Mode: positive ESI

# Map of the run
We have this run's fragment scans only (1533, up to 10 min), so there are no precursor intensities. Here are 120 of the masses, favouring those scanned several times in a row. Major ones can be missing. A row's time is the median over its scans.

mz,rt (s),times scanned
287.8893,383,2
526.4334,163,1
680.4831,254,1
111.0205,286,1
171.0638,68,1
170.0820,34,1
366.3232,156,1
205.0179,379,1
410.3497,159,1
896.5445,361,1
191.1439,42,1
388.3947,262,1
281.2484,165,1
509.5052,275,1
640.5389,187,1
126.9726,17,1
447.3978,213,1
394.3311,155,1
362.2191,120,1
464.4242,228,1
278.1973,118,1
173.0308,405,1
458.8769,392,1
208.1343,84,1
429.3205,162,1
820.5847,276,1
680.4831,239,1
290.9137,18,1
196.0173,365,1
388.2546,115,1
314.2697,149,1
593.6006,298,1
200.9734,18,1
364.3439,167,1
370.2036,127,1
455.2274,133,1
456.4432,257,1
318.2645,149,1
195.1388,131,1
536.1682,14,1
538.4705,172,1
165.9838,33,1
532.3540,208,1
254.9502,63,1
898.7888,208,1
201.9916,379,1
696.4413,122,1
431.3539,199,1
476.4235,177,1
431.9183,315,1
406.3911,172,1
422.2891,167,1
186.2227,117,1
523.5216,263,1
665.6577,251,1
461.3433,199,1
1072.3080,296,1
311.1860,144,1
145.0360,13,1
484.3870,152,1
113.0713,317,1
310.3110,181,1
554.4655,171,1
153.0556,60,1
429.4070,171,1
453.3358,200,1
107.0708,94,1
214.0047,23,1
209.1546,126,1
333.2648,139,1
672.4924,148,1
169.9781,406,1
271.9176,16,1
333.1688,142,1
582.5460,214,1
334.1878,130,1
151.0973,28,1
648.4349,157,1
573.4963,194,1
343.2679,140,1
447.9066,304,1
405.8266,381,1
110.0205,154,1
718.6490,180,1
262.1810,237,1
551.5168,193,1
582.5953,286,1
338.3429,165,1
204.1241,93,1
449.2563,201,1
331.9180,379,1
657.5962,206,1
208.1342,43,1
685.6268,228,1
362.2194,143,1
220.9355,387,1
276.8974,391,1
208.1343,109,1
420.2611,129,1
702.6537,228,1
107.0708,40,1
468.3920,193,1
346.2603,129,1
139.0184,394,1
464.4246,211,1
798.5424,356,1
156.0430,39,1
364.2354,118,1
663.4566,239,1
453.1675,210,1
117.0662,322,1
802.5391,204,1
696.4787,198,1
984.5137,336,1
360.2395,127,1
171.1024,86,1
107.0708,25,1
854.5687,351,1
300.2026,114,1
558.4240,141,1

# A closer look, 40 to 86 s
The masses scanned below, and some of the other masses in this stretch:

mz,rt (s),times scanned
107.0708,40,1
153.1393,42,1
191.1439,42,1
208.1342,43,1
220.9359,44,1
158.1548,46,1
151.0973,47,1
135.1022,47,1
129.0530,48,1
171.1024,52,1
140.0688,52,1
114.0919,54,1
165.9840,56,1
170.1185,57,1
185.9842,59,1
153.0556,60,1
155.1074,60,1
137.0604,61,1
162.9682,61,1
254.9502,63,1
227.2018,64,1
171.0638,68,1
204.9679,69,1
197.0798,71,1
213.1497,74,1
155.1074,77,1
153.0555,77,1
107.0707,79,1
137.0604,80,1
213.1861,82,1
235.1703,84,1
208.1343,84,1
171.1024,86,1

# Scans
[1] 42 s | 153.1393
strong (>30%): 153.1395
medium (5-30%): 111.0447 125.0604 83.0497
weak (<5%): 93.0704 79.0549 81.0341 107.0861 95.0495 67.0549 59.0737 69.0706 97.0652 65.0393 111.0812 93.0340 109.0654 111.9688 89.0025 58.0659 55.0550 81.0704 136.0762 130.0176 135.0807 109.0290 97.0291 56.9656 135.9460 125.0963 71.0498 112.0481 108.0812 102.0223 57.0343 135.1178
Ion formula probably C9H17N2+. Another ion of the same compound would help confirm this.

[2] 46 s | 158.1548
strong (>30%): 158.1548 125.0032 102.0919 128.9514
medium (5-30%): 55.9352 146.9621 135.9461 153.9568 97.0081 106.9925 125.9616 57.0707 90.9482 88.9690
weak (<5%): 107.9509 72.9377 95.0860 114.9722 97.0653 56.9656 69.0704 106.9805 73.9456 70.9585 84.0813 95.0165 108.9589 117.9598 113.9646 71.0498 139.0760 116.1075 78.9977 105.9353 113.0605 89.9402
Ion C9H20NO+, likely [M+H]+ of C9H19NO; structure open. Some main peaks are unassigned, so the spectrum may be mixed.

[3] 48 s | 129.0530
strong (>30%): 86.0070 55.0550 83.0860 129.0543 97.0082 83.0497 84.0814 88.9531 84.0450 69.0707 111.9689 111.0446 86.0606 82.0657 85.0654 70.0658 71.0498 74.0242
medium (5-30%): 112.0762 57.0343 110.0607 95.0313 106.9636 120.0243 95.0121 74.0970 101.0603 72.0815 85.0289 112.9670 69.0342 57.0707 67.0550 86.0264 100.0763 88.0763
By mass alone: 85.0289 C4H5O2+, 84.0450 C4H6NO+, 74.0242 C2H4NO2+, 57.0707 C4H9+, 57.0343 C3H5O+. No confident formula. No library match.

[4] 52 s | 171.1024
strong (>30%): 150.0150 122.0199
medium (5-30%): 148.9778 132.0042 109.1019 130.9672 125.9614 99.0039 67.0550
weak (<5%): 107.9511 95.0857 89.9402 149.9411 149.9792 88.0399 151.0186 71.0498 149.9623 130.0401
Ion formula probably C9H15O3+. This spectrum alone may not be enough to confirm it. Some main peaks are unassigned, so the spectrum may be mixed.

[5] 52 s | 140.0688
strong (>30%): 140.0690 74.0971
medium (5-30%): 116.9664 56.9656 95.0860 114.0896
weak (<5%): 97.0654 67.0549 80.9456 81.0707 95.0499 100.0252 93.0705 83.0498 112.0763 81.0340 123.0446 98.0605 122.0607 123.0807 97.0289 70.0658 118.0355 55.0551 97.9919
Ion formula probably C5H11NNaO2+. This spectrum alone may not be enough to confirm it.

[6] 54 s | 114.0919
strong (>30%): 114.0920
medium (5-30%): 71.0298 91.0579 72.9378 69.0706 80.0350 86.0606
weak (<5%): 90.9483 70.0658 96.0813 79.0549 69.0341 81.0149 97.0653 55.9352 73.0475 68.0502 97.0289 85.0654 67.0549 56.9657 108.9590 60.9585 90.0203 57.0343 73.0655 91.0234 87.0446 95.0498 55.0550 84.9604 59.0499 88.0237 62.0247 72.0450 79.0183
Ion C6H12NO+, likely [M+H]+ of C6H11NO; structure open.

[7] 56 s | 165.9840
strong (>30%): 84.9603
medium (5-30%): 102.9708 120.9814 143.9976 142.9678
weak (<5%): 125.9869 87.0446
Reads as inorganic or metal-containing ion. Estimated probability 0.80.

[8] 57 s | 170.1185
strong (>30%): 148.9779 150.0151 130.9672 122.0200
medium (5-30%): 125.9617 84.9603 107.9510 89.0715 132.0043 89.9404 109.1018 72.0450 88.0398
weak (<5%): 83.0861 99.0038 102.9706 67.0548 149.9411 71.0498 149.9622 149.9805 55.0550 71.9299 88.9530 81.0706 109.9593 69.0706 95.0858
Ion formula probably C9H16NO2+. This spectrum alone may not be enough to confirm it. Some main peaks are unassigned, so the spectrum may be mixed.

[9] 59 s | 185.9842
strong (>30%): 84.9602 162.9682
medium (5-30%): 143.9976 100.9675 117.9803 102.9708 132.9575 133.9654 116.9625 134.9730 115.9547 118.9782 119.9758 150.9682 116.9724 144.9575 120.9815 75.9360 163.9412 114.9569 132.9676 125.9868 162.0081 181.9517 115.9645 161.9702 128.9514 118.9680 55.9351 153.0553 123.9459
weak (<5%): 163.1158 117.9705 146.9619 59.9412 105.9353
Reads as inorganic or metal-containing ion. Estimated probability 0.80.

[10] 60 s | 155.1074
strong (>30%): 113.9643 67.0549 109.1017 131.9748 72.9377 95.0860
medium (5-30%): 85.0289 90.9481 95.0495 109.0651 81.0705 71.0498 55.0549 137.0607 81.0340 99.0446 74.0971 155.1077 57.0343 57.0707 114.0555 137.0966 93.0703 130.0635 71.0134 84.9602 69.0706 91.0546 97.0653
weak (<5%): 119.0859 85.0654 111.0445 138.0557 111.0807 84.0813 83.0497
Ion C9H15O2+, likely [M+H]+ of C9H14O2; structure open. Estimated probability 0.75.
Assigned peaks: 55.0549: C4H7+ | 57.0343: C3H5O+ loss of C6H10O | 57.0707: C4H9+ loss of C5H6O2 | 67.0549: C5H7+ loss of C4H8O2 | 69.0706: C5H9+ loss of C4H6O2 | 71.0134: C3H3O2+ loss of C6H12 | 71.0498: C4H7O+ loss of C5H8O | 81.0340: C5H5O+ loss of C4H10O | 81.0705: C6H9+ loss of C3H6O2 | 83.0497: C5H7O+ loss of C4H8O | 85.0289: C4H5O2+ loss of C5H10 | 85.0654: C5H9O+ loss of C4H6O | 91.0546: C7H7+ | 93.0703: C7H9+ loss of C2H6O2 | 95.0495: C6H7O+ loss of C3H8O | 95.0860: C7H11+ loss of C2H4O2 | 97.0653: C6H9O+ loss of C3H6O | 99.0446: C5H7O2+ loss of C4H8 | 109.0651: C7H9O+ loss of C2H6O | 109.1017: C8H13+ loss of CH2O2 | 111.0445: C6H7O2+ loss of C3H8 | 111.0807: C7H11O+ loss of C2H4O | 119.0859: C9H11+ loss of 2 H2O | 137.0966: C9H13O+ loss of H2O | 155.1077: C9H15O2+ precursor

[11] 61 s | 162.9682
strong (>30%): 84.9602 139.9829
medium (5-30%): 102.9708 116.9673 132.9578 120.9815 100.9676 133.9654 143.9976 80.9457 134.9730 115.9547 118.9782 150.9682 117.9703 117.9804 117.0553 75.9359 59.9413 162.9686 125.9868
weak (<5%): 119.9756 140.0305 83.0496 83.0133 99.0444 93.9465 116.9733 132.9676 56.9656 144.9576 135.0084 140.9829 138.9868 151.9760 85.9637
Reads as inorganic or metal-containing ion. Estimated probability 0.80.

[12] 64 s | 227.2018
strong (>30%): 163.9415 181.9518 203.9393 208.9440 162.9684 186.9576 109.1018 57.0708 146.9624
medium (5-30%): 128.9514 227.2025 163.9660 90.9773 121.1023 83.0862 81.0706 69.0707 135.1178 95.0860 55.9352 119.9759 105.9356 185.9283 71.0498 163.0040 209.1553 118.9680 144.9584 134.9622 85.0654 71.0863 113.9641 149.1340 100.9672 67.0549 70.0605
Ion formula probably C14H27O2+. Some main peaks are unassigned, so the spectrum may be mixed.

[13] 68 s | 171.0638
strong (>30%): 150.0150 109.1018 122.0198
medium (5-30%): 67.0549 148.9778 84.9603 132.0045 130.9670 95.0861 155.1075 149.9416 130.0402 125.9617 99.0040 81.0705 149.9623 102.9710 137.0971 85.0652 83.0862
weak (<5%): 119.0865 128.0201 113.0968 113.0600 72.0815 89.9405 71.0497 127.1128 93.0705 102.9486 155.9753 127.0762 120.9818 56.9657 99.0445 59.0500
By mass alone: 95.0861 C7H11+, 85.0652 C5H9O+. No confident formula. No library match.

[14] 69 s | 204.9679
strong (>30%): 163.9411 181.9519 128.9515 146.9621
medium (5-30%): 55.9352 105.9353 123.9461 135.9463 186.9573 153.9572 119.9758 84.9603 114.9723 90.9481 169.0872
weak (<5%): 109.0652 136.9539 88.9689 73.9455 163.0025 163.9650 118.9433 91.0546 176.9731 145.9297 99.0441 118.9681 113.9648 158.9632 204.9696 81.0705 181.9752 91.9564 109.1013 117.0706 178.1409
Reads as inorganic or metal-containing ion. Estimated probability 0.80.

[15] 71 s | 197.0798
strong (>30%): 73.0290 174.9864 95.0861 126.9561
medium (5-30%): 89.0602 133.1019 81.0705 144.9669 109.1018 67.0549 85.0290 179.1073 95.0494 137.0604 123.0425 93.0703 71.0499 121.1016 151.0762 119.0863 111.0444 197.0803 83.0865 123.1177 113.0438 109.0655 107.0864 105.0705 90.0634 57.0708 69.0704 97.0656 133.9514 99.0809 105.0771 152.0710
By mass alone: 121.1016 C9H13+, 119.0863 C9H11+, 109.1018 C8H13+, 109.0655 C7H9O+, 107.0864 C8H11+, 105.0705 C8H9+, 99.0809 C6H11O+, 97.0656 C6H9O+, 95.0861 C7H11+, 93.0703 C7H9+, 89.0602 C4H9O2+, 85.0290 C4H5O2+, 83.0865 C6H11+, 81.0705 C6H9+, 73.0290 C3H5O2+, 71.0499 C4H7O+, 69.0704 C5H9+, 67.0549 C5H7+, 57.0708 C4H9+. No confident formula. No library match.

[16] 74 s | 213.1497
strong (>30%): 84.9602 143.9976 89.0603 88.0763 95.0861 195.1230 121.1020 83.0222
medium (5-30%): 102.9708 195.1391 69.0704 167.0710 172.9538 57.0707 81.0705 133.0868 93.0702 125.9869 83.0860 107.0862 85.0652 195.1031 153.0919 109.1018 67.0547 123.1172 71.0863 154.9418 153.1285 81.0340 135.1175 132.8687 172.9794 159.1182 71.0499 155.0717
Ion formula probably C12H21O3+. Some main peaks are unassigned, so the spectrum may be mixed.

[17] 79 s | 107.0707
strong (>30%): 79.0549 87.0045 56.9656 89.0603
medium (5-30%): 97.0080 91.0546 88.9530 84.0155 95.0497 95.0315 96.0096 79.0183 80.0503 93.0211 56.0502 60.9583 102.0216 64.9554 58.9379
Ion C4H11O3+, likely [M+H]+ of C4H10O3; structure open. Some main peaks are unassigned, so the spectrum may be mixed.

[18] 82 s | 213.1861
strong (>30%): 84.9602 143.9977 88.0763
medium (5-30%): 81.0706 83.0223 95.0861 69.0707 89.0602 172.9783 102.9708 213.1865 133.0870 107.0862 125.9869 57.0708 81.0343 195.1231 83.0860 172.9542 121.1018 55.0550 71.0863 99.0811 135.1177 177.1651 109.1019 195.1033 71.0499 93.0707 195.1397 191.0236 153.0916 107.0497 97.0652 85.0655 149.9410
Ion formula probably C13H25O2+. This spectrum alone may not be enough to confirm it. Some main peaks are unassigned, so the spectrum may be mixed.

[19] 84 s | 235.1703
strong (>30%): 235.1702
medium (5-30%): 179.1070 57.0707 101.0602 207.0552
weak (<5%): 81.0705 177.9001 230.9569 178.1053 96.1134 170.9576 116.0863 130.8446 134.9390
[M+H]+ of C15H22O2; a weak lead is 3,5-Ditert-butyl-4-hydroxybenzaldehyde, CC(C)(C)c1cc(C=O)cc(C(C)(C)C)c1O or something close to it. Estimated probability 0.60.
Assigned peaks: 57.0707: C4H9+ | 81.0705: C6H9+ | 101.0602: C5H9O2+ | 179.1070: C11H15O2+ loss of C4H8 | 235.1702: C15H23O2+ precursor
Candidates for C15H22O2 [M+H]+, with the chance of each: 3,5-Ditert-butyl-4-hydroxybenzaldehyde, CC(C)(C)c1cc(C=O)cc(C(C)(C)C)c1O (39%) | 3,5-Di-tert-butylsalicylaldehyde, CC(C)(C)c1cc(C=O)c(O)c(C(C)(C)C)c1 (11%) | not listed (50%)

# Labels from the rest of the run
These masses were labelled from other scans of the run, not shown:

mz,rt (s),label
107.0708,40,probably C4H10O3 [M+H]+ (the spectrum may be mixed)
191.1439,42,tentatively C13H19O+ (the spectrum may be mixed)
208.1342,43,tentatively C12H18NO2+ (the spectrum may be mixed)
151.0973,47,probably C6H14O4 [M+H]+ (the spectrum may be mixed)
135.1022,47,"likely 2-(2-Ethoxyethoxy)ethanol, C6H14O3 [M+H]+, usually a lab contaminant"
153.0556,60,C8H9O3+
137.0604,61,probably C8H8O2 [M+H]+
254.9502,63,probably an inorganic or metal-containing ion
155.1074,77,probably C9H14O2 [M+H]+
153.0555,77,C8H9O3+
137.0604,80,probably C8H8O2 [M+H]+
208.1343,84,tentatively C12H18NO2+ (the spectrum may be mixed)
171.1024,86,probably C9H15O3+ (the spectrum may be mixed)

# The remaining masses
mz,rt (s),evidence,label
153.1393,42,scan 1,tentatively C9H17N2+
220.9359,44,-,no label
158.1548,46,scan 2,probably C9H19NO [M+H]+ (the spectrum may be mixed)
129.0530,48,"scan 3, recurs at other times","no label (perhaps background, or a peak's tail)"
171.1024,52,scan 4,tentatively C9H15O3+ (the spectrum may be mixed)
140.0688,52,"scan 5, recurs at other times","tentatively C5H11NNaO2+ (perhaps background, or a peak's tail)"
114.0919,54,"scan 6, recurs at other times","probably C6H11NO [M+H]+ (perhaps background, or a peak's tail)"
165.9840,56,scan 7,probably an inorganic or metal-containing ion
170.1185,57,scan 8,tentatively C9H16NO2+ (the spectrum may be mixed)
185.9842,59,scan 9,probably an inorganic or metal-containing ion
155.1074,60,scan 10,probably C9H14O2 [M+H]+
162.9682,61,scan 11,probably an inorganic or metal-containing ion
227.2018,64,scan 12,tentatively C14H27O2+ (the spectrum may be mixed)
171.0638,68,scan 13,no label
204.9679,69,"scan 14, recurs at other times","probably an inorganic or metal-containing ion (perhaps background, or a peak's tail)"
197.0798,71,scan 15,no label
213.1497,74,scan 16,tentatively C12H21O3+ (the spectrum may be mixed)
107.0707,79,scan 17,probably C4H10O3 [M+H]+ (the spectrum may be mixed)
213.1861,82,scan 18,tentatively C13H25O2+ (the spectrum may be mixed)
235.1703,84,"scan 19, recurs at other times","tentatively 3,5-Ditert-butyl-4-hydroxybenzaldehyde or an isomer, C15H22O2 [M+H]+, usually a lab contaminant (perhaps background, or a peak's tail)"